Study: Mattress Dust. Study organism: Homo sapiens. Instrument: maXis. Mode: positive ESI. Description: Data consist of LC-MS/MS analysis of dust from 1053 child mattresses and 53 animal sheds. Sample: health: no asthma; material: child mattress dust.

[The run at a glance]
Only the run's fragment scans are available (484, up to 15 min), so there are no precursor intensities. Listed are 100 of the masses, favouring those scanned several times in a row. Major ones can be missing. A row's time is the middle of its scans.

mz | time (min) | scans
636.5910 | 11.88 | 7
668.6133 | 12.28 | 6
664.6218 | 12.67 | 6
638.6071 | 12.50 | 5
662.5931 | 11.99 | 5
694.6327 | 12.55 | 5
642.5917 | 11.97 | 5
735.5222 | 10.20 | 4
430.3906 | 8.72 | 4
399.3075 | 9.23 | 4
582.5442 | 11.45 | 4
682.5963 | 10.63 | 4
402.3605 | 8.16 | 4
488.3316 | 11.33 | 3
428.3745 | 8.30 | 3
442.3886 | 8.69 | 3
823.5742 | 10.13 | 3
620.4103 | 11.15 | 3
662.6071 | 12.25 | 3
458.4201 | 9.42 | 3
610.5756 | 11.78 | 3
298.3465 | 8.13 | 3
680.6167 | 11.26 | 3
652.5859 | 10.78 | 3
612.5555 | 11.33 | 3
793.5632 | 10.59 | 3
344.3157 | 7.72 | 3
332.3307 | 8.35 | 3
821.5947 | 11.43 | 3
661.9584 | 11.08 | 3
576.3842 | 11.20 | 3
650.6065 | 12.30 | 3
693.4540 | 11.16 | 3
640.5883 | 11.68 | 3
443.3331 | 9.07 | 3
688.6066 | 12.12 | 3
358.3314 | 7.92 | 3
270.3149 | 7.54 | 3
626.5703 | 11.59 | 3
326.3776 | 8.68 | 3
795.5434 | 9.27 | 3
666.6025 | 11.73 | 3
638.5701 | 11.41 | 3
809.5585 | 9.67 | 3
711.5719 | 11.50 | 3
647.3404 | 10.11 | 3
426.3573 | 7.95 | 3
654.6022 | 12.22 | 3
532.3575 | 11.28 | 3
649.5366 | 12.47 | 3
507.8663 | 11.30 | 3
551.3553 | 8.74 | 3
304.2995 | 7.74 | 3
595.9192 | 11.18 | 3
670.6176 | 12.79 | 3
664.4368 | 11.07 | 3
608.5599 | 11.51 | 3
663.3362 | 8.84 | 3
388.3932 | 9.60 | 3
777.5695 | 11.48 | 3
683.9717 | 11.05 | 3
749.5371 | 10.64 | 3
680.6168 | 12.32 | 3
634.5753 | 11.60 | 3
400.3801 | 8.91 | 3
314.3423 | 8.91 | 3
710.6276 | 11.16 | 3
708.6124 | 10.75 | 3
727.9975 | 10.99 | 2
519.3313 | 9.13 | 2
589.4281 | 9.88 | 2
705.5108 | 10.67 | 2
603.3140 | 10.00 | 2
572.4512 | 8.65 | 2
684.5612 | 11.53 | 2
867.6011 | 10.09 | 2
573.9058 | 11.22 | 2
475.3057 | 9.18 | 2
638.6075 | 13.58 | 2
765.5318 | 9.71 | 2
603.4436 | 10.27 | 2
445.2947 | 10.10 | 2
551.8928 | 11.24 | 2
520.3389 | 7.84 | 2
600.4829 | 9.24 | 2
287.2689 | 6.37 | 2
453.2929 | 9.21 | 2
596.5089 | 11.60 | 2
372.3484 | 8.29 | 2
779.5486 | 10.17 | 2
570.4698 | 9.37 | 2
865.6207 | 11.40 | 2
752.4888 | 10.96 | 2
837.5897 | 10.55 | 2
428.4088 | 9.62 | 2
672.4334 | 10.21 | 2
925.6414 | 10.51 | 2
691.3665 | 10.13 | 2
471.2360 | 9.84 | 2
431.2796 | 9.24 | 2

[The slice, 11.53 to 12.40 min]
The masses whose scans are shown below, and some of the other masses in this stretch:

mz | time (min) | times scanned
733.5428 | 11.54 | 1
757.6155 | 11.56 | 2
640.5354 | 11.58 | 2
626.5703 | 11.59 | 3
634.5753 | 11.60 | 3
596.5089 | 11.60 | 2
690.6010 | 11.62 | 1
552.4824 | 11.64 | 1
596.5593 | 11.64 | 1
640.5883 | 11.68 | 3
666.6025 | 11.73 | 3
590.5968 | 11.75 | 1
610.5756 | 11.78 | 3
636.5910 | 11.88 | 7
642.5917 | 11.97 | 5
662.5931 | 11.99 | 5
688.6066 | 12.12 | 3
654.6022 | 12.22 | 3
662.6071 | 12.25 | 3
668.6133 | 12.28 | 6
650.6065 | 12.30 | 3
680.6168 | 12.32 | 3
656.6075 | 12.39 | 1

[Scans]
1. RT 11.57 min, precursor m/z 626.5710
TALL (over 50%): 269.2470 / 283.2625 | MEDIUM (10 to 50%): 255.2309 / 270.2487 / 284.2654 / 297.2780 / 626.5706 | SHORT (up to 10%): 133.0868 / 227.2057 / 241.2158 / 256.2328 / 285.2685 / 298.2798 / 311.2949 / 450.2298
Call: Tentative composition C38H76NO5+. Another ion of the same compound would help confirm this.
Peak formulas, by exact mass: 241.2158 C15H29O2+ | 255.2309 C16H31O2+ | 269.2470 C17H33O2+ | 283.2625 C18H35O2+ | 297.2780 C19H37O2+ | 311.2949 C20H39O2+ | 626.5706 C38H76NO5+ (precursor)

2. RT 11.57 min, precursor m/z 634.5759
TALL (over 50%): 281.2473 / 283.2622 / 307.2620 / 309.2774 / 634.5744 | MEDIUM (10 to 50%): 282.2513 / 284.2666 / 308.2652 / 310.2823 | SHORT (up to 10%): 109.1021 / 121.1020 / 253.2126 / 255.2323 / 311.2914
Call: Tentative composition C40H76NO4+.
Peak formulas, by exact mass: 255.2323 C16H31O2+ | 281.2473 C18H33O2+ | 283.2622 C18H35O2+ | 307.2620 C20H35O2+ | 309.2774 C20H37O2+ | 634.5744 C40H76NO4+ (precursor)

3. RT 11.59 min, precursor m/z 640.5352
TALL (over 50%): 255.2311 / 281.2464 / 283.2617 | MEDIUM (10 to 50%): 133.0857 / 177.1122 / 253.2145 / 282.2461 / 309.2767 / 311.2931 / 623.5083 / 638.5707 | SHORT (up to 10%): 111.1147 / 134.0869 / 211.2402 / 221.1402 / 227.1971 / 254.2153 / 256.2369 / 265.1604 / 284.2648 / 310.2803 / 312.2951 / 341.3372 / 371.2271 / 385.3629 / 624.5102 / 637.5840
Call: Tentatively CCCCCCCCCCCCCCCCCCOCCOCCOCCOCCOCCOCCOCCOCCO or a related isomer (C34H70O9, [M+NH4]+).
Peak formulas, by exact mass: 211.2402 C15H31+ | 253.2145 C16H29O2+ | 255.2311 C16H31O2+ | 281.2464 C18H33O2+ | 283.2617 C18H35O2+ | 309.2767 C20H37O2+ | 311.2931 C20H39O2+ | 341.3372 C22H45O2+ | 371.2271 C16H35O9+ | 623.5083 C34H71O9+ (loss of NH3)
Possible structures for C34H70O9 [M+NH4]+ (probability): CCCCCCCCCCCCCCCCCCOCCOCCOCCOCCOCCOCCOCCOCCO, p=0.38 | other, p=0.62

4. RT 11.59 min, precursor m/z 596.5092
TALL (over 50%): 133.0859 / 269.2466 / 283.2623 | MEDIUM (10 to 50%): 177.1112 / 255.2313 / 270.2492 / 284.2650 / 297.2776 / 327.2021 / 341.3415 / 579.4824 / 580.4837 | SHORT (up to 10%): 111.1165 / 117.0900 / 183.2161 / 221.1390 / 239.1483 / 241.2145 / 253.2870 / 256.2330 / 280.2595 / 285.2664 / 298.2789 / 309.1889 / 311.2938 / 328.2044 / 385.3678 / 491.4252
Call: Likely formula C32H66O8 ([M+NH4]+, ion C32H70NO8+).
Peak formulas, by exact mass: 111.1165 C8H15+ | 117.0900 C6H13O2+ | 239.1483 C10H23O6+ | 241.2145 C15H29O2+ | 253.2870 C18H37+ | 255.2313 C16H31O2+ | 269.2466 C17H33O2+ | 283.2623 C18H35O2+ | 297.2776 C19H37O2+ | 309.1889 C14H29O7+ | 311.2938 C20H39O2+ | 327.2021 C14H31O8+ | 491.4252 C28H59O6+ | 579.4824 C32H67O8+ (loss of NH3)
Possible structures for C32H66O8 [M+NH4]+ (probability): CCCCCCCCCCCCCCCCCCOCCOCCOCCOCCOCCOCCOCCO, p=0.36 | other, p=0.64

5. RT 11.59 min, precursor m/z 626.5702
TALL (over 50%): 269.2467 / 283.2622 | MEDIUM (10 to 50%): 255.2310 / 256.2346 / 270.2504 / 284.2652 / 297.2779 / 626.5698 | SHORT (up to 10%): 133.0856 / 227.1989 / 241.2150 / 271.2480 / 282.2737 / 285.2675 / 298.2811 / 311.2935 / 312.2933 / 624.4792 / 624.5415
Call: Tentative composition C38H76NO5+. Another ion of the same compound would help confirm this.
Peak formulas, by exact mass: 255.2310 C16H31O2+ | 269.2467 C17H33O2+ | 283.2622 C18H35O2+ | 297.2779 C19H37O2+ | 626.5698 C38H76NO5+ (precursor)

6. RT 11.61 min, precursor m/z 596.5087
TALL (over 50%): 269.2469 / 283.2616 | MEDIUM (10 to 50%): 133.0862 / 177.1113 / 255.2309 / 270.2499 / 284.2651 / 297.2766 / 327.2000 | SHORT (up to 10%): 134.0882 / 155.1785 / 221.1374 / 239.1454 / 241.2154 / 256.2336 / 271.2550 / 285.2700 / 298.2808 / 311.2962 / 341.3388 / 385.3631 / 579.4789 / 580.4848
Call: Tentatively CCCCCCCCCCCCCCCCCCOCCOCCOCCOCCOCCOCCOCCO or a related isomer (C32H66O8, [M+NH4]+). Likely class: Organooxygen compounds.
Peak formulas, by exact mass: 241.2154 C15H29O2+ | 255.2309 C16H31O2+ | 269.2469 C17H33O2+ | 283.2616 C18H35O2+ | 297.2766 C19H37O2+ | 311.2962 C20H39O2+ | 327.2000 C14H31O8+ | 579.4789 C32H67O8+ (loss of NH3)
Possible structures for C32H66O8 [M+NH4]+ (probability): CCCCCCCCCCCCCCCCCCOCCOCCOCCOCCOCCOCCOCCO, p=0.36 | other, p=0.64

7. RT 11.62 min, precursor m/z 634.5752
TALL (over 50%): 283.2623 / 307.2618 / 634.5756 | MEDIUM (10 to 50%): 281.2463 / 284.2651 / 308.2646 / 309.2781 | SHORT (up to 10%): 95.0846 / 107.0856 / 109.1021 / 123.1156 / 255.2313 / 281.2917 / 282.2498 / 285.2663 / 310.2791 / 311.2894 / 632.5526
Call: Likely formula C40H76NO4 ([M]+, ion C40H76NO4+).
Peak formulas, by exact mass: 281.2463 C18H33O2+ | 283.2623 C18H35O2+ | 307.2618 C20H35O2+ | 309.2781 C20H37O2+ | 634.5756 C40H76NO4+ (precursor)
Possible structures for C40H76NO4 [M]+ (probability): CCCCCC=CCC=CCCCCCCCC(=O)OCC[N+](C)(C)CCOC(=O)CCCCCCCCCCCCCCC (in silico), p=0.20 | other, p=0.80

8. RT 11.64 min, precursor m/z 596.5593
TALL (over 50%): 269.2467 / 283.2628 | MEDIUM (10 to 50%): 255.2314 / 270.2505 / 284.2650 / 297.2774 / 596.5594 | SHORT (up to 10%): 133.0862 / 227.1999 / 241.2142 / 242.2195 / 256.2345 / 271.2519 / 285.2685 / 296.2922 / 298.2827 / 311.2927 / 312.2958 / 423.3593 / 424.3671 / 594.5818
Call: Ion formula C37H74NO4+; adduct and structure open.
Peak formulas, by exact mass: 241.2142 C15H29O2+ | 255.2314 C16H31O2+ | 269.2467 C17H33O2+ | 283.2628 C18H35O2+ | 297.2774 C19H37O2+ | 311.2927 C20H39O2+ | 596.5594 C37H74NO4+ (precursor)

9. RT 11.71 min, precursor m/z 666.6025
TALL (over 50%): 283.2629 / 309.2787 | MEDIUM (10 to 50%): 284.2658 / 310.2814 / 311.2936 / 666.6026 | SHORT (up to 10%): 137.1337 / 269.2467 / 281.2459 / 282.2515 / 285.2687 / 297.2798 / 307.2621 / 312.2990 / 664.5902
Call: Likely formula C41H80NO5 ([M]+, ion C41H80NO5+).
Peak formulas, by exact mass: 281.2459 C18H33O2+ | 283.2629 C18H35O2+ | 309.2787 C20H37O2+ | 311.2936 C20H39O2+ | 666.6026 C41H80NO5+ (precursor)
Possible structures for C41H80NO5 [M]+ (probability): CCCCCCCCC=CCCCCCCCC(=O)OCC[N+](C)(CCO)CCOC(=O)CCCCCCCCCCCCCCC (in silico), p=0.20 | other, p=0.80

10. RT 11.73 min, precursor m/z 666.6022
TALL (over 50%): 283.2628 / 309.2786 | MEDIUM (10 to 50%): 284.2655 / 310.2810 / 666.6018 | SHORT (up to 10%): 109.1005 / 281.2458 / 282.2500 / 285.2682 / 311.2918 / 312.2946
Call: Likely formula C41H80NO5 ([M]+, ion C41H80NO5+).
Peak formulas, by exact mass: 281.2458 C18H33O2+ | 283.2628 C18H35O2+ | 309.2786 C20H37O2+ | 311.2918 C20H39O2+ | 666.6018 C41H80NO5+ (precursor)
Possible structures for C41H80NO5 [M]+ (probability): CCCCCCCCC=CCCCCCCCC(=O)OCC[N+](C)(CCO)CCOC(=O)CCCCCCCCCCCCCCC (in silico), p=0.20 | other, p=0.80

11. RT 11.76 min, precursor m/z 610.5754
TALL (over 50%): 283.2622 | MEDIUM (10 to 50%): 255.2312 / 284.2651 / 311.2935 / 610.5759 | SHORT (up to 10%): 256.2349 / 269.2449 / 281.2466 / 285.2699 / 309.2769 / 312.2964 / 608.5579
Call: Tentative composition C38H76NO4+.
Peak formulas, by exact mass: 255.2312 C16H31O2+ | 283.2622 C18H35O2+ | 311.2935 C20H39O2+ | 610.5759 C38H76NO4+ (precursor)
Possible structures for C38H76NO4 [M]+ (probability): bis(2-hexadecanoyloxyethyl)-dimethylazanium, CCCCCCCCCCCCCCCC(=O)OCC[N+](C)(C)CCOC(=O)CCCCCCCCCCCCCCC, p=0.36 | other, p=0.64

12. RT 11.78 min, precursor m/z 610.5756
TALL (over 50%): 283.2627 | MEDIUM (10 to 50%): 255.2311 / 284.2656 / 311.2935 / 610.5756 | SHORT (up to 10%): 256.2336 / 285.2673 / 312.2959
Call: Tentative composition C38H76NO4+.
Peak formulas, by exact mass: 255.2311 C16H31O2+ | 283.2627 C18H35O2+ | 311.2935 C20H39O2+ | 610.5756 C38H76NO4+ (precursor)
Possible structures for C38H76NO4 [M]+ (probability): bis(2-hexadecanoyloxyethyl)-dimethylazanium, CCCCCCCCCCCCCCCC(=O)OCC[N+](C)(C)CCOC(=O)CCCCCCCCCCCCCCC, p=0.36 | other, p=0.64

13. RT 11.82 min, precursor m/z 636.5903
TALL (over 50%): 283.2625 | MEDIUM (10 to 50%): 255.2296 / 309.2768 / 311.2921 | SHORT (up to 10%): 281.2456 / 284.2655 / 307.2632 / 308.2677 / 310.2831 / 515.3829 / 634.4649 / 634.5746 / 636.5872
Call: Likely formula C40H78NO4 ([M]+, ion C40H78NO4+).
Peak formulas, by exact mass: 255.2296 C16H31O2+ | 283.2625 C18H35O2+ | 309.2768 C20H37O2+ | 311.2921 C20H39O2+ | 636.5872 C40H78NO4+ (precursor)
Possible structures for C40H78NO4 [M]+ (probability): CCCCCCCCC=CCCCCCCCC(=O)OCC[N+](C)(C)CCOC(=O)CCCCCCCCCCCCCCC (in silico), p=0.21 | other, p=0.79

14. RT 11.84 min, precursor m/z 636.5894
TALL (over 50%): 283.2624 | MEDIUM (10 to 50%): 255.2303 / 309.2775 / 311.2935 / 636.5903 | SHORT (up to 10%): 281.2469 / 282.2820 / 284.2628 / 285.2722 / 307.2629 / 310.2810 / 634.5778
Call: Likely formula C40H78NO4 ([M]+, ion C40H78NO4+). Likely class: Fatty Acyls.
Peak formulas, by exact mass: 255.2303 C16H31O2+ | 283.2624 C18H35O2+ | 309.2775 C20H37O2+ | 311.2935 C20H39O2+ | 636.5903 C40H78NO4+ (precursor)
Possible structures for C40H78NO4 [M]+ (probability): CCCCCCCCC=CCCCCCCCC(=O)OCC[N+](C)(C)CCOC(=O)CCCCCCCCCCCCCCC (in silico), p=0.21 | other, p=0.79

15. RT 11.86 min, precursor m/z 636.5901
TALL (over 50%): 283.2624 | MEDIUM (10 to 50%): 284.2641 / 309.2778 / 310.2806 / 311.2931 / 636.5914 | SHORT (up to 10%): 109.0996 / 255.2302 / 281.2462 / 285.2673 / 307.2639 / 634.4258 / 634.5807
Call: Likely formula C40H78NO4 ([M]+, ion C40H78NO4+).
Peak formulas, by exact mass: 255.2302 C16H31O2+ | 283.2624 C18H35O2+ | 309.2778 C20H37O2+ | 311.2931 C20H39O2+ | 636.5914 C40H78NO4+ (precursor)
Possible structures for C40H78NO4 [M]+ (probability): CCCCCCCCC=CCCCCCCCC(=O)OCC[N+](C)(C)CCOC(=O)CCCCCCCCCCCCCCC (in silico), p=0.21 | other, p=0.79

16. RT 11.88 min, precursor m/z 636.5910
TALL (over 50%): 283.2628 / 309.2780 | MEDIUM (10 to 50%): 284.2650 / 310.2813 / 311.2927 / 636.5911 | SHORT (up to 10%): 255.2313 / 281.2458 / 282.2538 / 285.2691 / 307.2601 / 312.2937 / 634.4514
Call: Likely formula C40H78NO4 ([M]+, ion C40H78NO4+). Likely class: Fatty Acyls.
Peak formulas, by exact mass: 255.2313 C16H31O2+ | 281.2458 C18H33O2+ | 283.2628 C18H35O2+ | 309.2780 C20H37O2+ | 311.2927 C20H39O2+ | 636.5911 C40H78NO4+ (precursor)
Possible structures for C40H78NO4 [M]+ (probability): CCCCCCCCC=CCCCCCCCC(=O)OCC[N+](C)(C)CCOC(=O)CCCCCCCCCCCCCCC (in silico), p=0.21 | other, p=0.79

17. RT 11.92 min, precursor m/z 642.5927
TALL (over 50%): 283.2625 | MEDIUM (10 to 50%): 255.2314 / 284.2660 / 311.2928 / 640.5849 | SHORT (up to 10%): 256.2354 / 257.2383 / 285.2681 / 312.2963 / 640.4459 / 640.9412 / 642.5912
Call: Tentative composition C39H78NO5+.

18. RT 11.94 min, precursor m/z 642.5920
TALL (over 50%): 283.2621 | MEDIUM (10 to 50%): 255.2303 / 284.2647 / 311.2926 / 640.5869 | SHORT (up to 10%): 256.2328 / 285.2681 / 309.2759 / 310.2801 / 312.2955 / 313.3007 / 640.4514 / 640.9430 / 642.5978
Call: Tentative composition C39H78NO5+.

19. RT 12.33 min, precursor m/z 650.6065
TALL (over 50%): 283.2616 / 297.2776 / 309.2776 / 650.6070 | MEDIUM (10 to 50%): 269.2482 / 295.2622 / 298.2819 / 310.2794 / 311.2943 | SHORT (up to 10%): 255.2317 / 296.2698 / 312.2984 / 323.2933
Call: Ion formula C41H80NO4+; adduct and structure open. Another ion of the same compound would help confirm this.
Peak formulas, by exact mass: 255.2317 C16H31O2+ | 269.2482 C17H33O2+ | 283.2616 C18H35O2+ | 295.2622 C19H35O2+ | 297.2776 C19H37O2+ | 309.2776 C20H37O2+ | 311.2943 C20H39O2+ | 323.2933 C21H39O2+ | 650.6070 C41H80NO4+ (precursor)

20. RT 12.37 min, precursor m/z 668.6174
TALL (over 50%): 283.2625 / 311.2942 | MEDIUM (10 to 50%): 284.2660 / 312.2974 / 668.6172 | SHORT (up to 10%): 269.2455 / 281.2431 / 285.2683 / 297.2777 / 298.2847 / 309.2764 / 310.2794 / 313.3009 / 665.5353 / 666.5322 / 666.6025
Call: Tentative composition C41H82NO5+.
Peak formulas, by exact mass: 283.2625 C18H35O2+ | 297.2777 C19H37O2+ | 309.2764 C20H37O2+ | 311.2942 C20H39O2+ | 668.6172 C41H82NO5+ (precursor)

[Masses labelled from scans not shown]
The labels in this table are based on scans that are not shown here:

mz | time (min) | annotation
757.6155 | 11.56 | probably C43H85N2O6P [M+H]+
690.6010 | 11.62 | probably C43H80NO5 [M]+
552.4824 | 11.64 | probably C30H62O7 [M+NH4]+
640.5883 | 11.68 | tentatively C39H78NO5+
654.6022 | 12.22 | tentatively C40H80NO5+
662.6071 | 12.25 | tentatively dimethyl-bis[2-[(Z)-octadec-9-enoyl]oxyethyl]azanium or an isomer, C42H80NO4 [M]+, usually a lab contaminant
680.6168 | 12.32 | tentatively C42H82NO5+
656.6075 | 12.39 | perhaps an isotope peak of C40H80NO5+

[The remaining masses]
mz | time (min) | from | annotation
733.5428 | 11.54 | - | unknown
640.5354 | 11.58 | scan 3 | tentatively CCCCCCCCCCCCCCCCCCOCCOCCOCCOCCOCCOCCOCCOCCO or an isomer, C34H70O9 [M+NH4]+, usually a lab contaminant
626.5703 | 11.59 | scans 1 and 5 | tentatively C38H76NO5+
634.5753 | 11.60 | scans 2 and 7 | probably C40H76NO4 [M]+
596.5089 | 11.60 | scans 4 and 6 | tentatively CCCCCCCCCCCCCCCCCCOCCOCCOCCOCCOCCOCCOCCO or an isomer, C32H66O8 [M+NH4]+, usually a lab contaminant
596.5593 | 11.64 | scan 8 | C37H74NO4+
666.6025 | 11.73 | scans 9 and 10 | probably C41H80NO5 [M]+
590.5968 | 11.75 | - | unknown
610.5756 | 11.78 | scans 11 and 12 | tentatively C38H76NO4+
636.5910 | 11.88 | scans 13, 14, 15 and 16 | probably C40H78NO4 [M]+
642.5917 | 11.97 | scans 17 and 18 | perhaps an isotope peak of C39H78NO5+
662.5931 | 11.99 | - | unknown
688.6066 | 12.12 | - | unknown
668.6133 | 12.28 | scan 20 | tentatively C41H82NO5+
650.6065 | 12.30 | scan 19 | probably C41H80NO4+